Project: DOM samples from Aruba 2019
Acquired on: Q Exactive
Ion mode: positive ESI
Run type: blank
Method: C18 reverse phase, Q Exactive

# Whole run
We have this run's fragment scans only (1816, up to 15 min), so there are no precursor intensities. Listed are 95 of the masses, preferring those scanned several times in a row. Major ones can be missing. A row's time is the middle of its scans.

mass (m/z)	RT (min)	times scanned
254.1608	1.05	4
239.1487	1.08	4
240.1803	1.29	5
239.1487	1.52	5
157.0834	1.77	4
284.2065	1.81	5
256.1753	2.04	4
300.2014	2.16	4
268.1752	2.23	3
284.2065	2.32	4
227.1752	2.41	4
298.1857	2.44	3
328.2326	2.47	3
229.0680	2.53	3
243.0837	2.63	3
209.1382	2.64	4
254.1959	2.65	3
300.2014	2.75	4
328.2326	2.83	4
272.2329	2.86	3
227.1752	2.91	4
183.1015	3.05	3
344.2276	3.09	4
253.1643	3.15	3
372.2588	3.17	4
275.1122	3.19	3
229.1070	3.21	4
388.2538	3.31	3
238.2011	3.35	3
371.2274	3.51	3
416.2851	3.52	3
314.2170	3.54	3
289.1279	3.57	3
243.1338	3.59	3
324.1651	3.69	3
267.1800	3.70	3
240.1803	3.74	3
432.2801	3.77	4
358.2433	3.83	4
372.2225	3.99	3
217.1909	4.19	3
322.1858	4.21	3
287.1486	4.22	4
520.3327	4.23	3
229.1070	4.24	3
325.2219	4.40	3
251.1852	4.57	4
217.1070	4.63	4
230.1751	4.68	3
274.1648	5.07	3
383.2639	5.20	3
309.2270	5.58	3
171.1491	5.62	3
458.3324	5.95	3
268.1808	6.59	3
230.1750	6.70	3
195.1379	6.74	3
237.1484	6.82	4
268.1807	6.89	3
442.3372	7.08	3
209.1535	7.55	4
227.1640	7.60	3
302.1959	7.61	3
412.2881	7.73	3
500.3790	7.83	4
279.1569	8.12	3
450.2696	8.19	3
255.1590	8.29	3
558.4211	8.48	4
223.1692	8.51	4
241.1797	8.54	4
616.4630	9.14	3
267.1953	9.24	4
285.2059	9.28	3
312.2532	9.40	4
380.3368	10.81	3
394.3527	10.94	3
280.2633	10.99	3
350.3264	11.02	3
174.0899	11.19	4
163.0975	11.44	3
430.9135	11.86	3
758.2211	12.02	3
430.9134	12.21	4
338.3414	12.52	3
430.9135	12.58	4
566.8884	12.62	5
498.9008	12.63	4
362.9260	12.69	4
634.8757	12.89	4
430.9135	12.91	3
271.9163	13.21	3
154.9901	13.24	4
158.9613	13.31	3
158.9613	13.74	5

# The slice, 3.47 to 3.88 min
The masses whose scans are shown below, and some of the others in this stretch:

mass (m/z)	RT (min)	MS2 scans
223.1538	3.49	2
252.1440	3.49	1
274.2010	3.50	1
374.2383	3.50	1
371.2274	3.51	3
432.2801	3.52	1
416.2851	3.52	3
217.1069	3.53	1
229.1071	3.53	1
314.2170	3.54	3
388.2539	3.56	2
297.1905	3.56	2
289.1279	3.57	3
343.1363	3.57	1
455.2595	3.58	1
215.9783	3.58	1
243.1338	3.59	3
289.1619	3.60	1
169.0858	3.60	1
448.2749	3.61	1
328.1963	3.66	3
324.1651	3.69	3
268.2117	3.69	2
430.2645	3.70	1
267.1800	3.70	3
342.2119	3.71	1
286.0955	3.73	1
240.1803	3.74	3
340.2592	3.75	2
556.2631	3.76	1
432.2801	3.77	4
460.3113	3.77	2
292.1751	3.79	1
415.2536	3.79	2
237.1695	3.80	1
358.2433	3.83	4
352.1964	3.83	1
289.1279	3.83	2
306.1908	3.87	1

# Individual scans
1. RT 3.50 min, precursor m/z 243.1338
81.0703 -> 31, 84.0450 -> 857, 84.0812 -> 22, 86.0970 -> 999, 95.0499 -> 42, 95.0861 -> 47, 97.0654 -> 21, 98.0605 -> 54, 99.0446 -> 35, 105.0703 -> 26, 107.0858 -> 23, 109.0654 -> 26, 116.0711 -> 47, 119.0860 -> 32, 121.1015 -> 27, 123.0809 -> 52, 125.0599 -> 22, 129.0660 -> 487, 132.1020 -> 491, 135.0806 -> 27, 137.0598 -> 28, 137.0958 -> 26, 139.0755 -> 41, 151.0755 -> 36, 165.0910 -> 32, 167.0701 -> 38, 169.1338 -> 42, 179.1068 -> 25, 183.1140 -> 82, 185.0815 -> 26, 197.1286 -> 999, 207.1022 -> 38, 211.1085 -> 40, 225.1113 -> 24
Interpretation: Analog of Pyroglutamylvaline (CC(C)C(NC(=O)C1CCC(=O)N1)C(=O)O); mass difference +14.0157, +CH2. Ion C11H19N2O4+, neutral C11H18N2O4. The formula is firmer than the structure.
Peak assignments:
211.1085: C10H15N2O3+
197.1286: C10H17N2O2+
183.1140: C9H15N2O2+
169.1338: C9H17N2O+
132.1020: C6H14NO2+
129.0660: C5H9N2O2+
119.0860: C9H11+
116.0711: C5H10NO2+
98.0605: C5H8NO+
86.0970: C5H12N+
84.0812: C5H10N+
84.0450: C4H6NO+

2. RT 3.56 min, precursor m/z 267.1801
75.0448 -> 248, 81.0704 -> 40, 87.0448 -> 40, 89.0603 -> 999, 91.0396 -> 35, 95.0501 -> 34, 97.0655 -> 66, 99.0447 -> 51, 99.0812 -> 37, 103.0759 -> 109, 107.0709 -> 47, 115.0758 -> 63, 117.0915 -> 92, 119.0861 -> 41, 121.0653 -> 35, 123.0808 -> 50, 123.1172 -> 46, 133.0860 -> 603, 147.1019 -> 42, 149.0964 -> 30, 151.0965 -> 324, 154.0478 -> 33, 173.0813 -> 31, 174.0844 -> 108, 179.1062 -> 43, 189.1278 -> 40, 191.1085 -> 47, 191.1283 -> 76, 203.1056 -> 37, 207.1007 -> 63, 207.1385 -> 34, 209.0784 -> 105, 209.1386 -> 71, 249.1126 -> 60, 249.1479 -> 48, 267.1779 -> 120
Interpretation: Likely formula C12H26O6 ([M+H]+, ion C12H27O6+).
Peak assignments:
267.1779: precursor
209.1386: C9H21O5+
191.1283: C9H19O4+
179.1062: C11H15O2+
151.0965: C6H15O4+
147.1019: C7H15O3+
133.0860: C6H13O3+
123.1172: C9H15+
123.0808: C8H11O+
119.0861: C9H11+
117.0915: C6H13O2+
115.0758: C6H11O2+
107.0709: C4H11O3+
103.0759: C5H11O2+
99.0447: C5H7O2+
97.0655: C6H9O+
89.0603: C4H9O2+
81.0704: C6H9+
75.0448: C3H7O2+

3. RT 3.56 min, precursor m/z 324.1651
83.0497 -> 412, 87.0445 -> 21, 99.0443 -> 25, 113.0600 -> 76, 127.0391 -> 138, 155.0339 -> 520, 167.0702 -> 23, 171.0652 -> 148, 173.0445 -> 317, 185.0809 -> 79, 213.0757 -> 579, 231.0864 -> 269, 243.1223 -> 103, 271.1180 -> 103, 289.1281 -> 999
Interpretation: Likely formula C13H22O8 ([M+NH4]+, ion C13H26NO8+).
Peak assignments:
289.1281: C13H21O7+
271.1180: C13H19O6+
243.1223: C12H19O5+
231.0864: C10H15O6+
213.0757: C10H13O5+
173.0445: C7H9O5+
171.0652: C8H11O4+
155.0339: C7H7O4+
127.0391: C6H7O3+
113.0600: C6H9O2+
83.0497: C5H7O+

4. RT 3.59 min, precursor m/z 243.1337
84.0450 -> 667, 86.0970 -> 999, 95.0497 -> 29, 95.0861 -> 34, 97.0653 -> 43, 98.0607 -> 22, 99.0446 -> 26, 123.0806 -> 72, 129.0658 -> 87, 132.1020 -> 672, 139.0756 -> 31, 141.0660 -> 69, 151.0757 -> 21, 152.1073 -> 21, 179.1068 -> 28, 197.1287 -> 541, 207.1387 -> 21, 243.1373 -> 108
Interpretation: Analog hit: Pyroglutamylvaline | CC(C)C(NC(=O)C1CCC(=O)N1)C(=O)O | [M+H]+ | delta +14.0157 | +CH2. So [M+H]+ of C11H18N2O4. The formula is firmer than the structure.
Peak assignments:
243.1373: precursor
197.1287: C10H17N2O2+
152.1073: C9H14NO+
132.1020: C6H14NO2+
129.0658: C5H9N2O2+
98.0607: C5H8NO+
86.0970: C5H12N+
84.0450: C4H6NO+

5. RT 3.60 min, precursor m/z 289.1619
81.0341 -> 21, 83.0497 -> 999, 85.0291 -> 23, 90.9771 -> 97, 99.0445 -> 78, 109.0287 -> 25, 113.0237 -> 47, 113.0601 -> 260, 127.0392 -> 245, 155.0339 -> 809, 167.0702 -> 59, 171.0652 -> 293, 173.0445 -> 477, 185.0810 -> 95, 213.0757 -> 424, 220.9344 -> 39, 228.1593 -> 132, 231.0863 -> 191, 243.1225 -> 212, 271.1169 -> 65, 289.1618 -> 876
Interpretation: Tentative composition C12H26NaO6+. This ion alone may not settle the call.

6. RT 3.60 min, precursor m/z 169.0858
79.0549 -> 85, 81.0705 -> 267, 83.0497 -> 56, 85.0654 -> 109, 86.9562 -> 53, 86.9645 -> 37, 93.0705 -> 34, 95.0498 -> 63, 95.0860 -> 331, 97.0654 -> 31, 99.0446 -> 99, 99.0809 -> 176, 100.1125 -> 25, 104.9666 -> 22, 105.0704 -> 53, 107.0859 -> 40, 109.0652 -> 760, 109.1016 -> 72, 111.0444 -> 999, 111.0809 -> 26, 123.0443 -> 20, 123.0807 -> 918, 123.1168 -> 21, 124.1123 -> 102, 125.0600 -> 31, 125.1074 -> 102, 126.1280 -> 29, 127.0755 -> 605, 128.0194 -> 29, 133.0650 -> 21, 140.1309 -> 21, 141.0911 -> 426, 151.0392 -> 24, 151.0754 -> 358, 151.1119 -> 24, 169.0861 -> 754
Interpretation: Likely formula C9H12O3 ([M+H]+, ion C9H13O3+).
Candidates for C9H12O3 [M+H]+, with the chance of each:
11% 3-methyl-2-(3-oxobutyl)-2H-furan-5-one, CC(=O)CCC1OC(=O)C=C1C
4% 3,5-dimethyl-5-(2-oxopropyl)furan-2-one, CC(=O)CC1(C)C=C(C)C(=O)O1
3% 8-oxaspiro[4.5]decane-7,9-dione, O=C1CC2(CCCC2)CC(=O)O1
82% none of these
Peak assignments:
169.0861: precursor
151.0754: C9H11O2+
141.0911: C8H13O2+
127.0755: C7H11O2+
123.0807: C8H11O+
111.0444: C6H7O2+
109.0652: C7H9O+
105.0704: C8H9+
99.0809: C6H11O+
99.0446: C5H7O2+
95.0860: C7H11+
95.0498: C6H7O+
85.0654: C5H9O+
83.0497: C5H7O+
81.0705: C6H9+
79.0549: C6H7+

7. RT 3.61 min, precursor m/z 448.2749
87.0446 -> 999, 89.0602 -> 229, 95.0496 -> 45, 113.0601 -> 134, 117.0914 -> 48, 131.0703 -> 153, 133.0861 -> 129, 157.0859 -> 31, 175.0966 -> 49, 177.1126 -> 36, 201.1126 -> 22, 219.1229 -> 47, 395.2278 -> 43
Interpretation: Tentative composition C18H42NO11+.
Peak assignments:
395.2278: C18H35O9+
219.1229: C10H19O5+
175.0966: C8H15O4+
133.0861: C6H13O3+
131.0703: C6H11O3+
117.0914: C6H13O2+
113.0601: C6H9O2+
95.0496: C6H7O+
89.0602: C4H9O2+
87.0446: C4H7O2+

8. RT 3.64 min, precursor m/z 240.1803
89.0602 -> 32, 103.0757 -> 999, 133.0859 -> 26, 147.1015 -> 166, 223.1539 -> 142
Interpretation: Best structure, with high confidence: Tetraglyme, COCCOCCOCCOCCOC (C10H22O5, [M+NH4]+). Class: Organooxygen compounds.
Candidates for C10H22O5 [M+NH4]+, with the chance of each:
97% Tetraglyme, COCCOCCOCCOCCOC
3% none of these
Peak assignments:
223.1539: C10H23O5+
147.1015: C7H15O3+
103.0757: C5H11O2+

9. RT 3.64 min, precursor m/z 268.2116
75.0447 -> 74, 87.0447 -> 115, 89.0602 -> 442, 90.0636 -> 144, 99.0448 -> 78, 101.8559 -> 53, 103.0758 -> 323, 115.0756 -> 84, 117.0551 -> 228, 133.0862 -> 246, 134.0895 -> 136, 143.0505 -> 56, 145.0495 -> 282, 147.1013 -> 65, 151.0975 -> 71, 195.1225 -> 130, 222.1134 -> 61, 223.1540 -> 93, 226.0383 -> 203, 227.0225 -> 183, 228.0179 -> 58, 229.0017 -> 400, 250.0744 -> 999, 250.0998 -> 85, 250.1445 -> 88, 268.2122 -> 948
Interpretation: Tentative composition C12H30NO5+. This scan alone may not settle the call.

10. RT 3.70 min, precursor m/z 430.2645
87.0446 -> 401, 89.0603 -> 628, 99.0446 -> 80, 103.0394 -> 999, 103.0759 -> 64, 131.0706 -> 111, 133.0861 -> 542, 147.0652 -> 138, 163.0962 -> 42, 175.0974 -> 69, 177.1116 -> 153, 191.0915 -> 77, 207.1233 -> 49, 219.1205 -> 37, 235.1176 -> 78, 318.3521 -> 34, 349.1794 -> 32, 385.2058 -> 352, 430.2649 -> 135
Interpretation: [M+NH4]+ of C18H36O10; best candidate, uncertain: CCOC(=O)COCCOCCOCCOCCOCCOCCOCCO. Class: Carboxylic acids and derivatives.
Candidates for C18H36O10 [M+NH4]+, with the chance of each:
69% CCOC(=O)COCCOCCOCCOCCOCCOCCOCCO
5% COC(=O)CCOCCOCCOCCOCCOCCOCCOCCO
26% none of these
Peak assignments:
430.2649: precursor
235.1176: C10H19O6+
207.1233: C9H19O5+
191.0915: C8H15O5+
177.1116: C8H17O4+
175.0974: C8H15O4+
163.0962: C7H15O4+
147.0652: C6H11O4+
133.0861: C6H13O3+
131.0706: C6H11O3+
103.0759: C5H11O2+
103.0394: C4H7O3+
99.0446: C5H7O2+
89.0603: C4H9O2+
87.0446: C4H7O2+

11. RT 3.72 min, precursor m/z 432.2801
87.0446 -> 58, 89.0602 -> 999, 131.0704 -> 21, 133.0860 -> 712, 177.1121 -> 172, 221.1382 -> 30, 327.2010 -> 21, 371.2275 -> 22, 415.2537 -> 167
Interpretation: Likely Nonaethylene glycol, OCCOCCOCCOCCOCCOCCOCCOCCOCCO (C18H38O10, [M+NH4]+). Class: Organooxygen compounds.
Candidates for C18H38O10 [M+NH4]+, with the chance of each:
88% Nonaethylene glycol, OCCOCCOCCOCCOCCOCCOCCOCCOCCO
12% none of these
Peak assignments:
415.2537: C18H39O10+
177.1121: C8H17O4+
133.0860: C6H13O3+
89.0602: C4H9O2+
87.0446: C4H7O2+

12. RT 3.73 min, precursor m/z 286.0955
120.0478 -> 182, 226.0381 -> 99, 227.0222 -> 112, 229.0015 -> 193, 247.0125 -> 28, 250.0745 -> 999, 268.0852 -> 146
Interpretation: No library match. Formula candidates: C9H20NO7S+, score 0.89. Top candidate: [M+H]+ of C9H19NO7S. If C9H20NO7S+: assigned product ions: 268.0852 C9H18NO6S+, 250.0745 C9H16NO5S+, 227.0222 C6H11O7S+, 226.0381 C6H12NO6S+, 120.0478 C4H10NOS+. Losses from the precursor: H2O to 268.0852, 2 H2O to 250.0745, C3H9N to 227.0222.

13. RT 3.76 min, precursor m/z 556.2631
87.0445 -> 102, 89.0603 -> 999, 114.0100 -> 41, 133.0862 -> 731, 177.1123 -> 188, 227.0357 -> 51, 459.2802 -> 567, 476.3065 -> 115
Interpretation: [M+NH4]+ of C20H42O14S; best candidate, uncertain: O=S(=O)(O)OCCOCCOCCOCCOCCOCCOCCOCCOCCOCCO. Class: Organic sulfuric acids and derivatives.
Candidates for C20H42O14S [M+NH4]+, with the chance of each:
65% O=S(=O)(O)OCCOCCOCCOCCOCCOCCOCCOCCOCCOCCO
35% none of these
Peak assignments:
459.2802: C20H43O11+
177.1123: C8H17O4+
133.0862: C6H13O3+
89.0603: C4H9O2+
87.0445: C4H7O2+

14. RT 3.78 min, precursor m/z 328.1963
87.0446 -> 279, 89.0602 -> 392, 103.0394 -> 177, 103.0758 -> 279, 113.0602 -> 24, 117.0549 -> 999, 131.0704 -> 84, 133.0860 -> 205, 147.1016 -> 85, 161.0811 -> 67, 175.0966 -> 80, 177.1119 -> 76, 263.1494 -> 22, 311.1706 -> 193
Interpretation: Likely COC(=O)COCCOCCOCCOCCOCCO (C13H26O8, [M+NH4]+). Class: Carboxylic acids and derivatives.
Candidates for C13H26O8 [M+NH4]+, with the chance of each:
71% COC(=O)COCCOCCOCCOCCOCCO
29% none of these
Peak assignments:
311.1706: C13H27O8+
177.1119: C8H17O4+
175.0966: C8H15O4+
161.0811: C7H13O4+
147.1016: C7H15O3+
133.0860: C6H13O3+
131.0704: C6H11O3+
117.0549: C5H9O3+
103.0758: C5H11O2+
103.0394: C4H7O3+
89.0602: C4H9O2+
87.0446: C4H7O2+

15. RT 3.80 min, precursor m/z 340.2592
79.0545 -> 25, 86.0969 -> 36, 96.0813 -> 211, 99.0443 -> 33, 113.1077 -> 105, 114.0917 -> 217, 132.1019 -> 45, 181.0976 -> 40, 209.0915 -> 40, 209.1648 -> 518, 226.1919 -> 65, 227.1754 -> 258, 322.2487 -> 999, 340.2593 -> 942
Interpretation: Likely O=C1CCCCCNC(=O)CCCCCNC(=O)CCCCCN1 (C18H33N3O3, [M+H]+). Class: Lactams.
Candidates for C18H33N3O3 [M+H]+, with the chance of each:
74% O=C1CCCCCNC(=O)CCCCCNC(=O)CCCCCN1
26% none of these
Peak assignments:
340.2593: precursor
322.2487: C18H32N3O2+
227.1754: C12H23N2O2+
226.1919: C12H24N3O+
209.1648: C12H21N2O+
181.0976: C9H13N2O2+
132.1019: C6H14NO2+
114.0917: C6H12NO+
113.1077: C6H13N2+
96.0813: C6H10N+

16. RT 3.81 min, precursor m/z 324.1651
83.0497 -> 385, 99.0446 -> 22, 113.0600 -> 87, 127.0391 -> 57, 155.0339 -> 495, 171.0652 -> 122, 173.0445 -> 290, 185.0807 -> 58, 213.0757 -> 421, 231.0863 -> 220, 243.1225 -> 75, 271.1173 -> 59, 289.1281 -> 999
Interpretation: Likely formula C13H22O8 ([M+NH4]+, ion C13H26NO8+).
Peak assignments:
289.1281: C13H21O7+
271.1173: C13H19O6+
243.1225: C12H19O5+
231.0863: C10H15O6+
213.0757: C10H13O5+
173.0445: C7H9O5+
171.0652: C8H11O4+
155.0339: C7H7O4+
127.0391: C6H7O3+
113.0600: C6H9O2+
83.0497: C5H7O+

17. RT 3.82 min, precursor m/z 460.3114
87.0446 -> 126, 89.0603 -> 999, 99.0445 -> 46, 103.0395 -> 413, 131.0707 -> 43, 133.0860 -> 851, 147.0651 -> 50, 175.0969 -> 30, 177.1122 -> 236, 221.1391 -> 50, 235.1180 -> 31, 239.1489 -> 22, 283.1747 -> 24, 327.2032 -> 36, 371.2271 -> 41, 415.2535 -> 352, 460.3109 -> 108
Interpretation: [M+NH4]+ of C20H42O10; best candidate, uncertain: PEG-10EO, CCOCCOCCOCCOCCOCCOCCOCCOCCOCCO. Class: Organooxygen compounds.
Candidates for C20H42O10 [M+NH4]+, with the chance of each:
54% PEG-10EO, CCOCCOCCOCCOCCOCCOCCOCCOCCOCCO
46% none of these
Peak assignments:
460.3109: precursor
415.2535: C18H39O10+
371.2271: C16H35O9+
221.1391: C10H21O5+
177.1122: C8H17O4+
147.0651: C6H11O4+
133.0860: C6H13O3+
131.0707: C6H11O3+
103.0395: C4H7O3+
99.0445: C5H7O2+
89.0603: C4H9O2+
87.0446: C4H7O2+

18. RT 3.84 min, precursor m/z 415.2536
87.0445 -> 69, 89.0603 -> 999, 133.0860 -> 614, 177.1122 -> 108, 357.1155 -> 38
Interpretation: Elutes with scan 11, and together they fit one molecule, C18H38O10, as [M+NH4]+ there and [M+H]+ here. So this ion is probably C18H39O10+.
Peak assignments:
177.1122: C8H17O4+
133.0860: C6H13O3+
89.0603: C4H9O2+
87.0445: C4H7O2+

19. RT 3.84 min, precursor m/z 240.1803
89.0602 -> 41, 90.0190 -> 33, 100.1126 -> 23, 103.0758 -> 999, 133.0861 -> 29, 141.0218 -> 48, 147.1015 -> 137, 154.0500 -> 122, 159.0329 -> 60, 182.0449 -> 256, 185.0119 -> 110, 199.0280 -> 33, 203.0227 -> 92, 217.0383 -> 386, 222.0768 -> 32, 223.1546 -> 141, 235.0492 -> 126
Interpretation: Likely Tetraglyme, COCCOCCOCCOCCOC (C10H22O5, [M+NH4]+). Class: Organooxygen compounds.
Candidates for C10H22O5 [M+NH4]+, with the chance of each:
84% Tetraglyme, COCCOCCOCCOCCOC
16% none of these
Peak assignments:
223.1546: C10H23O5+
147.1015: C7H15O3+
103.0758: C5H11O2+
89.0602: C4H9O2+

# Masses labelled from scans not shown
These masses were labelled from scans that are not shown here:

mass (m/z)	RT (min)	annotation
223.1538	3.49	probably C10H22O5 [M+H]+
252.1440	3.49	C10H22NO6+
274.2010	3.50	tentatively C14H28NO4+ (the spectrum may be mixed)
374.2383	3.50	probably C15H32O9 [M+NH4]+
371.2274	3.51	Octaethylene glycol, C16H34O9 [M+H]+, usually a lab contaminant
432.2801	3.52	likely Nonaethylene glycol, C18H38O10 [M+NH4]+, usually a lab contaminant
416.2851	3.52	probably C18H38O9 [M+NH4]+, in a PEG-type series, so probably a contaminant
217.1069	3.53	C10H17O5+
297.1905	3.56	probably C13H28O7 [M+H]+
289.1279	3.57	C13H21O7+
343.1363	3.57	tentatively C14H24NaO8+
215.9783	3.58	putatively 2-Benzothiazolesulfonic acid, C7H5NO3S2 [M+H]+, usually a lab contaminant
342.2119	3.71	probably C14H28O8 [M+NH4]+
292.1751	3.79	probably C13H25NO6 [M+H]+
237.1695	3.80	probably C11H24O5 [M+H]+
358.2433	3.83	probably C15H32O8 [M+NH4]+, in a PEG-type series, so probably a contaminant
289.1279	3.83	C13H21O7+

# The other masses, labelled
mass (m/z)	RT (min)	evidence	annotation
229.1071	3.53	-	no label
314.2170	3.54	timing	probably [M+NH4]+ of the molecule that gives 297.1905 (C13H28O7)
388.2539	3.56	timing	probably [M+NH4]+ of the molecule that gives 371.2274 (Octaethylene glycol), usually a lab contaminant
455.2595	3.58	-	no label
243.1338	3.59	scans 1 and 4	probably C11H18N2O4 [M+H]+
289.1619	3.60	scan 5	tentatively C12H26NaO6+
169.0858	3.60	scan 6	probably C9H12O3 [M+H]+
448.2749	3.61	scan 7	tentatively C18H42NO11+
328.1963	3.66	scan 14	likely COC(=O)COCCOCCOCCOCCOCCO, C13H26O8 [M+NH4]+, usually a lab contaminant
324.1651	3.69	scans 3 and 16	probably C13H22O8 [M+NH4]+
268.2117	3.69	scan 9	tentatively C12H30NO5+
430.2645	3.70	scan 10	tentatively CCOC(=O)COCCOCCOCCOCCOCCOCCOCCO, C18H36O10 [M+NH4]+, usually a lab contaminant
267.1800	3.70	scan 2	probably C12H26O6 [M+H]+
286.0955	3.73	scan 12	no label
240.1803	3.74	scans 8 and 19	Tetraglyme, C10H22O5 [M+NH4]+, usually a lab contaminant
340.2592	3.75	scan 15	likely O=C1CCCCCNC(=O)CCCCCNC(=O)CCCCCN1, C18H33N3O3 [M+H]+, usually a lab contaminant
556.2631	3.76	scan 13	tentatively O=S(=O)(O)OCCOCCOCCOCCOCCOCCOCCOCCOCCOCCO, C20H42O14S [M+NH4]+, usually a lab contaminant
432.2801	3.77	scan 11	likely Nonaethylene glycol, C18H38O10 [M+NH4]+, usually a lab contaminant
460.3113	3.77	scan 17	tentatively PEG-10EO, C20H42O10 [M+NH4]+, usually a lab contaminant
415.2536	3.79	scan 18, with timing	probably [M+H]+ of the molecule that gives 432.2801 (likely Nonaethylene glycol), usually a lab contaminant
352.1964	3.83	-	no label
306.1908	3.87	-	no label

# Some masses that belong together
- At 3.51 min, 2 masses probably come from one molecule, Octaethylene glycol (C16H34O9), usually a lab contaminant: 371.2274 [M+H]+ and 388.2539 [M+NH4]+.
- At 3.56 min, 2 masses probably come from one molecule, C13H28O7: 297.1905 [M+H]+ and 314.2170 [M+NH4]+.
- At 3.77 min, 2 masses probably come from one molecule, likely Nonaethylene glycol (C18H38O10), usually a lab contaminant: 432.2801 [M+NH4]+ and 415.2536 [M+H]+.